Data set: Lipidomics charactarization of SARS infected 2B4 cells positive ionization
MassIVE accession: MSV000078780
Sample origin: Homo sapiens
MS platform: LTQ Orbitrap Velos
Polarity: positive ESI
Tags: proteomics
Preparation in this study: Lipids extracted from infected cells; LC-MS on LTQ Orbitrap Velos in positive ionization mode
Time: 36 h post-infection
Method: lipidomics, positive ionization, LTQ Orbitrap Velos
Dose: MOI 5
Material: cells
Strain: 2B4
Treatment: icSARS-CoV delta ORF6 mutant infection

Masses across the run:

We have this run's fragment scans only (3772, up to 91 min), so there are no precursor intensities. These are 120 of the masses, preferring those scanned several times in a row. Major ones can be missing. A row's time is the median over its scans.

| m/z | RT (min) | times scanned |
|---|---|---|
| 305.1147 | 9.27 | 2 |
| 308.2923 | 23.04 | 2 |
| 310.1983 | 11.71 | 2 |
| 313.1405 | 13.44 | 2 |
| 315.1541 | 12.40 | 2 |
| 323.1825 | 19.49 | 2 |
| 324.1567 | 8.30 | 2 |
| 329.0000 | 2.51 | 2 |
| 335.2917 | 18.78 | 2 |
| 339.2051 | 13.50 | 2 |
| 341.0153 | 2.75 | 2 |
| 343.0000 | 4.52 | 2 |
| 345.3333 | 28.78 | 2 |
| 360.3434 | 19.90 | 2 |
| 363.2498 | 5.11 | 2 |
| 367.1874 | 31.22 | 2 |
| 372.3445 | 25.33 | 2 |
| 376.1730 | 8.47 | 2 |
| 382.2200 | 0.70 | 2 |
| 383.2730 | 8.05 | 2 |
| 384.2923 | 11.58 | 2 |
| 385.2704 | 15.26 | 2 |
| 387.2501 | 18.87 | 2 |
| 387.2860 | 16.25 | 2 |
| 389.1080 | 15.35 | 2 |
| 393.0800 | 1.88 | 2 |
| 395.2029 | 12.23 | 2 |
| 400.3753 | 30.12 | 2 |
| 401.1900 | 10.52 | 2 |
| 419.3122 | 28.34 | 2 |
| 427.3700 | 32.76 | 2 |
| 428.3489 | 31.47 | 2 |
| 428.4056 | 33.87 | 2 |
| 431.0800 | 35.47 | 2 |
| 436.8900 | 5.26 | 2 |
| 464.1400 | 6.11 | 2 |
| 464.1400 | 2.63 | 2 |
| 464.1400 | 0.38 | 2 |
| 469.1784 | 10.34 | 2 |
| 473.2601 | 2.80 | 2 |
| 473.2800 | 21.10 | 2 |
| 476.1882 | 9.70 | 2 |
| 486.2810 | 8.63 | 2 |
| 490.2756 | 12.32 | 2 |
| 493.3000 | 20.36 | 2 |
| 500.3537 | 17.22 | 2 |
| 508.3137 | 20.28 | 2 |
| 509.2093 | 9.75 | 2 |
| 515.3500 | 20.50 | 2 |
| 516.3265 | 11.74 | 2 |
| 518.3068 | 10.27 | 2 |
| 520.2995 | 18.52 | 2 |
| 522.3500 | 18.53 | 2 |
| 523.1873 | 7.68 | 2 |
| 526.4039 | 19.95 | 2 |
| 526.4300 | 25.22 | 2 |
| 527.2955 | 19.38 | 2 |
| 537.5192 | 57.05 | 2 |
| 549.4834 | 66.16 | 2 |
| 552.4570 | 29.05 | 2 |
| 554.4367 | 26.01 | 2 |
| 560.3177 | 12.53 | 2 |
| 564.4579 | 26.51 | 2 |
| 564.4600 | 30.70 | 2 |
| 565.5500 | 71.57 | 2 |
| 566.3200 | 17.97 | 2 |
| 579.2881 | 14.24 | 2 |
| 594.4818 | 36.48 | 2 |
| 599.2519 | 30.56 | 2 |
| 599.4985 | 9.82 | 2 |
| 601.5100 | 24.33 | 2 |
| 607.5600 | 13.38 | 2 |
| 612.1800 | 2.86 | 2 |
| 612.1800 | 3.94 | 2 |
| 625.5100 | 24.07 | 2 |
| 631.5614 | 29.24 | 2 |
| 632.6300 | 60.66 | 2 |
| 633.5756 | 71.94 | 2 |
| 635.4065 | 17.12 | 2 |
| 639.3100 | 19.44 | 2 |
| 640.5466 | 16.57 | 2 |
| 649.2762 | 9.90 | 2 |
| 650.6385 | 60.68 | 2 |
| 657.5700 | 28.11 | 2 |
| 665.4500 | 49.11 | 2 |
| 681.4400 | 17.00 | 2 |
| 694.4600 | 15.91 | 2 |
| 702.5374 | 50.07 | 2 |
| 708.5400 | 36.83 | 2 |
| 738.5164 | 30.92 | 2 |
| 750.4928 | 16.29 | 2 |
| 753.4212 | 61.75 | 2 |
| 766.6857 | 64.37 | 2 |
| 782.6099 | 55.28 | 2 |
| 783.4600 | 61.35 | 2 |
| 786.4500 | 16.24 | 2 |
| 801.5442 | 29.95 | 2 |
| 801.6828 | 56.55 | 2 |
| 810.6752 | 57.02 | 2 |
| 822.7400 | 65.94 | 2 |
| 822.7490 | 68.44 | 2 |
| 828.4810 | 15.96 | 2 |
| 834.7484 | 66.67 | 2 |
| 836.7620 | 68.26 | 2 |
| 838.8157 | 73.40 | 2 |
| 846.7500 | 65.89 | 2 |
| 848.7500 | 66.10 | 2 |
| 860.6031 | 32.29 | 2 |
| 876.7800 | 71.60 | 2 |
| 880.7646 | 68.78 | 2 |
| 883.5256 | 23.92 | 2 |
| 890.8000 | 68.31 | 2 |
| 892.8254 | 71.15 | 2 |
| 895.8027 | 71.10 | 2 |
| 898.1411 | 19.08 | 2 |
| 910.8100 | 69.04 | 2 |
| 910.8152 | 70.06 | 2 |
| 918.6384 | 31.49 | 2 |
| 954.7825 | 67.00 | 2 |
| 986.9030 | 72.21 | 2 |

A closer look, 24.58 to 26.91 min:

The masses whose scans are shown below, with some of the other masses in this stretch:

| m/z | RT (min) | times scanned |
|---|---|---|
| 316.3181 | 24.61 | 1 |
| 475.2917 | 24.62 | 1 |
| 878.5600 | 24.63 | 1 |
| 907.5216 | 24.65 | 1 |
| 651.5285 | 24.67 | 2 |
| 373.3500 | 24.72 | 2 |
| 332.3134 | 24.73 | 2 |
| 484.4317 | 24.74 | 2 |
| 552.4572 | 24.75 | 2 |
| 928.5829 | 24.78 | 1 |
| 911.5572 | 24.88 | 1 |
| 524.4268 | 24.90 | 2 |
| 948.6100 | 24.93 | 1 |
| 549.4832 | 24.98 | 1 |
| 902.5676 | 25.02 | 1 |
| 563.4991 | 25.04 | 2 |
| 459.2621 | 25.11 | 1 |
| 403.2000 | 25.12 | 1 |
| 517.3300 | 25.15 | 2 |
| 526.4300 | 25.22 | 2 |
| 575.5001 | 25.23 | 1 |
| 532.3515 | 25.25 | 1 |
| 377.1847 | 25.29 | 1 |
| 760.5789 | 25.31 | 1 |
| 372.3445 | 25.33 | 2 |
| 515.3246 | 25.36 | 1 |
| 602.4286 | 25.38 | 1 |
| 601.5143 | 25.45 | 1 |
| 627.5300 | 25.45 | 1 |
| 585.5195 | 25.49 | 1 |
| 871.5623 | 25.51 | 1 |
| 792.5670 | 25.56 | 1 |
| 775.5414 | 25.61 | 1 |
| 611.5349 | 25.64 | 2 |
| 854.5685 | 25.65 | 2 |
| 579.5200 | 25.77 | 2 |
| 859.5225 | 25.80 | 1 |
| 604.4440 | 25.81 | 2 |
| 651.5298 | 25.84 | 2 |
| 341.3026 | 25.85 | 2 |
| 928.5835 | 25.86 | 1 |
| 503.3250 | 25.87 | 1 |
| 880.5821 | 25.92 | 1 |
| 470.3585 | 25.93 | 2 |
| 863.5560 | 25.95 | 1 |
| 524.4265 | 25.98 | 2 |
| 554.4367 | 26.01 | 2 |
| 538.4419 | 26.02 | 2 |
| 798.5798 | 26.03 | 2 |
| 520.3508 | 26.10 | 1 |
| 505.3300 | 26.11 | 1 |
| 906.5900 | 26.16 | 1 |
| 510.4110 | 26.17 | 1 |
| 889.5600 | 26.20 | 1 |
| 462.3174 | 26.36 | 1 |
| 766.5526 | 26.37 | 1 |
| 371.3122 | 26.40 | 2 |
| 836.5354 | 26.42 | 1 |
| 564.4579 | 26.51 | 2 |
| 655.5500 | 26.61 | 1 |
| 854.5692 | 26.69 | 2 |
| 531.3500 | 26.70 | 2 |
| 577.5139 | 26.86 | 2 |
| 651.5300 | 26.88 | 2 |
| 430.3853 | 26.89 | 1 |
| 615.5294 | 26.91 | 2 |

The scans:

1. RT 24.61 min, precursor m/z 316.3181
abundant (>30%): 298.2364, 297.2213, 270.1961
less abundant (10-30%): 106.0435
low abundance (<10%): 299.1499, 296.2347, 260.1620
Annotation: Ion formula probably C19H42NO2+.

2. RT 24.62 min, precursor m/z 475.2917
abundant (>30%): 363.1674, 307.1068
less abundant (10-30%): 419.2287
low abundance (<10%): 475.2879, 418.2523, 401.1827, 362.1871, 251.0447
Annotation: Composition C28H44O4P+; not identified further. This scan alone may not settle the call. Some main peaks are unassigned, so the spectrum may be mixed.

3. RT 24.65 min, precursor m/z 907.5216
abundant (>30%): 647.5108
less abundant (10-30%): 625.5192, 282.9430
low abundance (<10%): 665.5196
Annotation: C47H81NaO13P+; most likely C47H81O13P as [M+Na]+. No structure assigned. This scan alone may not settle the call. Estimated probability 0.74.

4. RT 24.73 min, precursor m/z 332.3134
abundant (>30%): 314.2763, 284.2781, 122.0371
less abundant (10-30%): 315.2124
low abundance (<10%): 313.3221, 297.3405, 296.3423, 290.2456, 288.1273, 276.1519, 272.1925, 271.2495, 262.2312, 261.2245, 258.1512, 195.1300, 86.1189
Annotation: Ion formula probably C19H42NO3+. This scan alone may not settle the call.

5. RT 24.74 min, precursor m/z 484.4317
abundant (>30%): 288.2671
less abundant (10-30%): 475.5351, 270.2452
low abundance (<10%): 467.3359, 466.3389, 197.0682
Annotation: Ion formula probably C29H58NO4+. This scan alone may not settle the call.

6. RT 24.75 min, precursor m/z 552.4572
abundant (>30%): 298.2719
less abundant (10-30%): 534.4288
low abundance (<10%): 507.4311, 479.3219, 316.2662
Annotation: Candidate ion formulas, none certain: C33H62NO5+ 0.22. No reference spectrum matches.

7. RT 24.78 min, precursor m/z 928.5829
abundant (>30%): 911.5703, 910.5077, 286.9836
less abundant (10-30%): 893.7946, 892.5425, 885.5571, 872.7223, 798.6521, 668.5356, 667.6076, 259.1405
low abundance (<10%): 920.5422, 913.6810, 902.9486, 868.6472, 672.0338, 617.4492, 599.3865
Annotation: Ion formula probably C49H87NO13P+. This scan alone may not settle the call.

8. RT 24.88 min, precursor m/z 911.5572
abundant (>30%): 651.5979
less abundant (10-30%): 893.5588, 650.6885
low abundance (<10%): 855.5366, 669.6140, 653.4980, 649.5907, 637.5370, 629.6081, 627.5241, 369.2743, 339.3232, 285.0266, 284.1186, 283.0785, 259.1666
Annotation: Ion formula probably C49H84O13P+. This scan alone may not settle the call.

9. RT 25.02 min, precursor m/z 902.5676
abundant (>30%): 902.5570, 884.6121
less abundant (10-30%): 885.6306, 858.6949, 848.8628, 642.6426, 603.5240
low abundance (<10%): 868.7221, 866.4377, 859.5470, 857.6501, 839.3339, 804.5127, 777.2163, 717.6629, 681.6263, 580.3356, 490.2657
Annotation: Ion formula probably C47H85NO13P+. Another ion of the same compound would help confirm this. Some main peaks are unassigned, so the spectrum may be mixed.

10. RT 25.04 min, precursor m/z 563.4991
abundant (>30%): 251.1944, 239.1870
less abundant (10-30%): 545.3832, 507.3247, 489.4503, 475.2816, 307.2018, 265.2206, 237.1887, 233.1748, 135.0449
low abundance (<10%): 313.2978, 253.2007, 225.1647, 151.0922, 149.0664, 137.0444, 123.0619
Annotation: Composition C36H67O4+; not identified further. This scan alone may not settle the call.

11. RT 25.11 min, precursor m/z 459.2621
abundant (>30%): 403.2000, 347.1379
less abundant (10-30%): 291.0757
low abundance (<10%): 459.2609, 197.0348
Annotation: Ion formula probably C27H40O4P+. Estimated probability 0.54.
Peak assignments: m/z 459.2609 precursor; m/z 403.2000 C23H32O4P+; m/z 347.1379 C19H24O4P+; m/z 291.0757 C15H16O4P+

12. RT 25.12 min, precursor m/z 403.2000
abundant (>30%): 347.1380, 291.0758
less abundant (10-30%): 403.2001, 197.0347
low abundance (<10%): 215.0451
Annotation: Ion formula probably C23H32O4P+. Estimated probability 0.60.
Peak assignments: m/z 403.2001 precursor; m/z 347.1380 C19H24O4P+; m/z 291.0758 C15H16O4P+; m/z 197.0347 C9H10O3P+
Chance of each structure for C23H31O4P [M+H]+: 31% Cc1cc2c(c(C(C)(C)C)c1)OP(=O)(O)Oc1c(cc(C)cc1C(C)(C)C)C2; 69% something else

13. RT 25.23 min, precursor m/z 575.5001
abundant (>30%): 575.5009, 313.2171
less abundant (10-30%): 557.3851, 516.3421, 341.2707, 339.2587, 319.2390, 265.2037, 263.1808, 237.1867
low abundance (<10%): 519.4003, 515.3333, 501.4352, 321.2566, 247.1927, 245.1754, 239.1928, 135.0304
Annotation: Ion formula probably C37H67O4+. This scan alone may not settle the call.

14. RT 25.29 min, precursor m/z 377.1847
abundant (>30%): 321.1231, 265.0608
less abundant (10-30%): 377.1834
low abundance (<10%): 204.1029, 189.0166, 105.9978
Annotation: C21H30O4P+; most likely C21H29O4P as [M+H]+. No structure assigned. Estimated probability 0.72.
Peak assignments: m/z 377.1834 precursor; m/z 321.1231 C17H22O4P+; m/z 265.0608 C13H14O4P+
Chance of each structure for C21H29O4P [M+H]+: 7% Cc1ccccc1-c1ccc(OP(=O)(O)O)c(C(C)(C)C)c1C(C)(C)C; 5% CCC(C)(C)c1ccc(OP(=O)(O)Oc2ccc(C(C)(C)C)cc2)cc1; 4% Cc1ccc(-c2ccc(OP(=O)(O)O)c(C(C)(C)C)c2C(C)(C)C)cc1; 84% something else

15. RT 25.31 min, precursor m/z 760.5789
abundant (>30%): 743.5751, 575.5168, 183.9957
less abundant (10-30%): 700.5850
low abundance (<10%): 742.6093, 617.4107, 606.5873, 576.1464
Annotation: Ion formula probably C42H83NO8P+. This scan alone may not settle the call.

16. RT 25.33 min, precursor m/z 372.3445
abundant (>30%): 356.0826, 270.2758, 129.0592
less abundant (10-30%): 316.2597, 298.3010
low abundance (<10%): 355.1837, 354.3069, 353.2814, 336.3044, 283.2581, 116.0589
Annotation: Ion formula probably C22H46NO3+. This scan alone may not settle the call. Some main peaks are unassigned, so the spectrum may be mixed.

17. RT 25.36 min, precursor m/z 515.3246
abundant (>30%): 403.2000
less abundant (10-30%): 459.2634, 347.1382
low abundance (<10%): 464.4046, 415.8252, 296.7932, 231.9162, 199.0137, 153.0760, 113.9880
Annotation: C31H48O4P+; most likely C31H47O4P as [M+H]+. No structure assigned. Estimated probability 0.84.
Peak assignments: m/z 459.2634 C27H40O4P+; m/z 403.2000 C23H32O4P+; m/z 347.1382 C19H24O4P+

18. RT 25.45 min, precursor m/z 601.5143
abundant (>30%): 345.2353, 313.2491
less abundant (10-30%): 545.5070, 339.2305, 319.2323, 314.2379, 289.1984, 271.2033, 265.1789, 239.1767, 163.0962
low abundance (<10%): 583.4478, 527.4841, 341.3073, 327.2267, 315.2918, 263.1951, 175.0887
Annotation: Ion formula probably C39H69O4+. Some main peaks are unassigned, so the spectrum may be mixed.

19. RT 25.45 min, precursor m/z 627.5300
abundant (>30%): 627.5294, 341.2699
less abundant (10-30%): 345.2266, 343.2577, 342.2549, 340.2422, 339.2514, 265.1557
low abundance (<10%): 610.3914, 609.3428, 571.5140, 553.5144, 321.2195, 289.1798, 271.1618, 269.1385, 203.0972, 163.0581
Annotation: Composition C41H71O4+; not identified further. This scan alone may not settle the call.

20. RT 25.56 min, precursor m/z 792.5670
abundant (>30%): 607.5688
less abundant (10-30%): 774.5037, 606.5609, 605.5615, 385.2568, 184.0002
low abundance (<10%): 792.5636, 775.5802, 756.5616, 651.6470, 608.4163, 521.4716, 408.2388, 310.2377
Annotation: Ion formula probably C42H83NO10P+.

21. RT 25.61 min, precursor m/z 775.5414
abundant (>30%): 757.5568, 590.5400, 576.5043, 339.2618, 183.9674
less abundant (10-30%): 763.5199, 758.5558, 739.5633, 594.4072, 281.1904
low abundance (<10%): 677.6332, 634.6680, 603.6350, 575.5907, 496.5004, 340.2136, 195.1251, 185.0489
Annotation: Ion formula probably C42H80O10P+. This scan alone may not settle the call. Some main peaks are unassigned, so the spectrum may be mixed.

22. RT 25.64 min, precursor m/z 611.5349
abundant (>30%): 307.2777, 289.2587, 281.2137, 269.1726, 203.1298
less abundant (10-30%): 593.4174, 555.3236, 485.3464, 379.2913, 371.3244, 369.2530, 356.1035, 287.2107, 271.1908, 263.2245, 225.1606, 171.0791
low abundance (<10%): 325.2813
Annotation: Ion formula probably C41H71O3+. Some main peaks are unassigned, so the spectrum may be mixed.

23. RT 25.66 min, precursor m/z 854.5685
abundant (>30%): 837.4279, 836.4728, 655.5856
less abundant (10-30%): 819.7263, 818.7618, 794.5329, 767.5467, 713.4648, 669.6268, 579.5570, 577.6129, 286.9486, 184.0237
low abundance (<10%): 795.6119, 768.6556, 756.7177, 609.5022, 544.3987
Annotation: Ion formula probably C43H85NO13P+. This scan alone may not settle the call.

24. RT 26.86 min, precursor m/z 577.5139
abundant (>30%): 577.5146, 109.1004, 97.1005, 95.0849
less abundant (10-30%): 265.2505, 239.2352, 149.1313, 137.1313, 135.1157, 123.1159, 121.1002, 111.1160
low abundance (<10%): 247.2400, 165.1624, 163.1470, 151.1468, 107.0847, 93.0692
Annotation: Composition C37H69O4+; not identified further. Estimated probability 1.00. Class: Glycerolipids.
Peak assignments: m/z 577.5146 precursor; m/z 265.2505 C18H33O+; m/z 247.2400 C18H31+; m/z 239.2352 C16H31O+; m/z 165.1624 C12H21+; m/z 163.1470 C12H19+; m/z 151.1468 C11H19+; m/z 149.1313 C11H17+; m/z 137.1313 C10H17+; m/z 135.1157 C10H15+; m/z 123.1159 C9H15+; m/z 121.1002 C9H13+; m/z 111.1160 C8H15+; m/z 109.1004 C8H13+; m/z 107.0847 C8H11+; m/z 97.1005 C7H13+; m/z 95.0849 C7H11+; m/z 93.0692 C7H9+

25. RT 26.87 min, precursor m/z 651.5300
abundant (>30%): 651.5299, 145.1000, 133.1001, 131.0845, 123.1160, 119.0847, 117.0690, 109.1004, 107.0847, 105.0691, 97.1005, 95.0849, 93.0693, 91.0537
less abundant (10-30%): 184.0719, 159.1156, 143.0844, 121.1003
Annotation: C43H71O4+; most likely C43H72O5 as [M+H-H2O]+. No structure assigned. Estimated probability 0.95. Class: Glycerolipids.
Peak assignments: m/z 651.5299 precursor; m/z 159.1156 C12H15+; m/z 145.1000 C11H13+; m/z 143.0844 C11H11+; m/z 133.1001 C10H13+; m/z 131.0845 C10H11+; m/z 123.1160 C9H15+; m/z 121.1003 C9H13+; m/z 119.0847 C9H11+; m/z 117.0690 C9H9+; m/z 109.1004 C8H13+; m/z 107.0847 C8H11+; m/z 105.0691 C8H9+; m/z 97.1005 C7H13+; m/z 95.0849 C7H11+; m/z 93.0693 C7H9+; m/z 91.0537 C7H7+

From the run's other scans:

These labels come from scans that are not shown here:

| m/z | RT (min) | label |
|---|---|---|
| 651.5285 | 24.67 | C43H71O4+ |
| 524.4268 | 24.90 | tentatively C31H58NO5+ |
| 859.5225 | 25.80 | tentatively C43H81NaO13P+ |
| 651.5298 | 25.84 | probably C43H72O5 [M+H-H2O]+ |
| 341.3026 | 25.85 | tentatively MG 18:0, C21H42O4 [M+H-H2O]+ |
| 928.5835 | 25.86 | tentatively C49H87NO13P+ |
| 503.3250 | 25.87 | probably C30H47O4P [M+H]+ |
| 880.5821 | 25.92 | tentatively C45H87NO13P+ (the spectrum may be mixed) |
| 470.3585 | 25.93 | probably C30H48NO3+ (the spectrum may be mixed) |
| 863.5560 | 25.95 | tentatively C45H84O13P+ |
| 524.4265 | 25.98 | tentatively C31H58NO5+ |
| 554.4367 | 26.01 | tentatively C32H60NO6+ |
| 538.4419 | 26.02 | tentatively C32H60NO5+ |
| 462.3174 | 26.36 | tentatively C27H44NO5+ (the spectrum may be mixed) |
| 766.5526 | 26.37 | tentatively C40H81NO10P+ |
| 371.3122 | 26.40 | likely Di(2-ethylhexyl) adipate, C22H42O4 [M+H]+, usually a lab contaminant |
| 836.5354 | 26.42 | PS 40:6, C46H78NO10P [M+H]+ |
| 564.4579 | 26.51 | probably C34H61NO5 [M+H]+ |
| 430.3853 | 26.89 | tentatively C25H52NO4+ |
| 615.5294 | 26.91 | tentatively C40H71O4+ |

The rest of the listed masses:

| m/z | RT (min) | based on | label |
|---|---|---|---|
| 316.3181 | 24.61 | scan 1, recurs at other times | tentatively C19H42NO2+ (perhaps background, or a peak's tail) |
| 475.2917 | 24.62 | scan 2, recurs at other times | probably C28H44O4P+ (the spectrum may be mixed) (perhaps background, or a peak's tail) |
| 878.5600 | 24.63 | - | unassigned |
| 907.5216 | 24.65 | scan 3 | probably C47H81O13P [M+Na]+ |
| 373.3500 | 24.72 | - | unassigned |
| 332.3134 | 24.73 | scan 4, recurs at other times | tentatively C19H42NO3+ (perhaps background, or a peak's tail) |
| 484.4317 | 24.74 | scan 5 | tentatively C29H58NO4+ |
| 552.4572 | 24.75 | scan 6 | unassigned |
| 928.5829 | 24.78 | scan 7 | tentatively C49H87NO13P+ |
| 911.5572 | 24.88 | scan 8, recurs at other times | tentatively C49H84O13P+ (perhaps background, or a peak's tail) |
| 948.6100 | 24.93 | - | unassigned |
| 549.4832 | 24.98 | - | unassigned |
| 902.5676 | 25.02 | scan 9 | tentatively C47H85NO13P+ (the spectrum may be mixed) |
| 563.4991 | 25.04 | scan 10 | probably C36H67O4+ |
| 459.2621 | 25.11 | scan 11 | tentatively C27H40O4P+ |
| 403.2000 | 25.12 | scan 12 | tentatively C23H32O4P+ |
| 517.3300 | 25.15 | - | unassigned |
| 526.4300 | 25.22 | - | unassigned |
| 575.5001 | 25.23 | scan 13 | tentatively C37H67O4+ |
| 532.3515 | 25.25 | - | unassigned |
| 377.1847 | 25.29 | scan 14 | probably C21H29O4P [M+H]+ |
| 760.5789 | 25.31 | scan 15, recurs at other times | tentatively C42H83NO8P+ (perhaps background, or a peak's tail) |
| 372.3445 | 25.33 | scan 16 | tentatively C22H46NO3+ (the spectrum may be mixed) |
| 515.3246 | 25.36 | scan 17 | probably C31H47O4P [M+H]+ |
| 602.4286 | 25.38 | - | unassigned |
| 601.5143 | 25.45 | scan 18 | tentatively C39H69O4+ (the spectrum may be mixed) |
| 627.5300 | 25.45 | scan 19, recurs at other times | probably C41H71O4+ (perhaps background, or a peak's tail) |
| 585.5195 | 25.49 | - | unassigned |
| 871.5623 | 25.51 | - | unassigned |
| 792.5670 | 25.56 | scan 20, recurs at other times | tentatively C42H83NO10P+ (perhaps background, or a peak's tail) |
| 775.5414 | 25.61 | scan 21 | tentatively C42H80O10P+ (the spectrum may be mixed) |
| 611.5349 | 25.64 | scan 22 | tentatively C41H71O3+ (the spectrum may be mixed) |
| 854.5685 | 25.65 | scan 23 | tentatively C43H85NO13P+ |
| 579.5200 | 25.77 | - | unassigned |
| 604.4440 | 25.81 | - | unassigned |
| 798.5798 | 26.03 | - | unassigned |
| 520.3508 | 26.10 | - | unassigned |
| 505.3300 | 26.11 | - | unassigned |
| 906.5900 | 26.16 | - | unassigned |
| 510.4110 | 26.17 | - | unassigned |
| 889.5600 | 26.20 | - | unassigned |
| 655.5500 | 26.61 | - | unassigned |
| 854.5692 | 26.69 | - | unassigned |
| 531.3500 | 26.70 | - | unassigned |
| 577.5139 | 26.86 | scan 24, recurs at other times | C37H69O4+ (perhaps background, or a peak's tail) |
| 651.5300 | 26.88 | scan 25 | probably C43H72O5 [M+H-H2O]+ |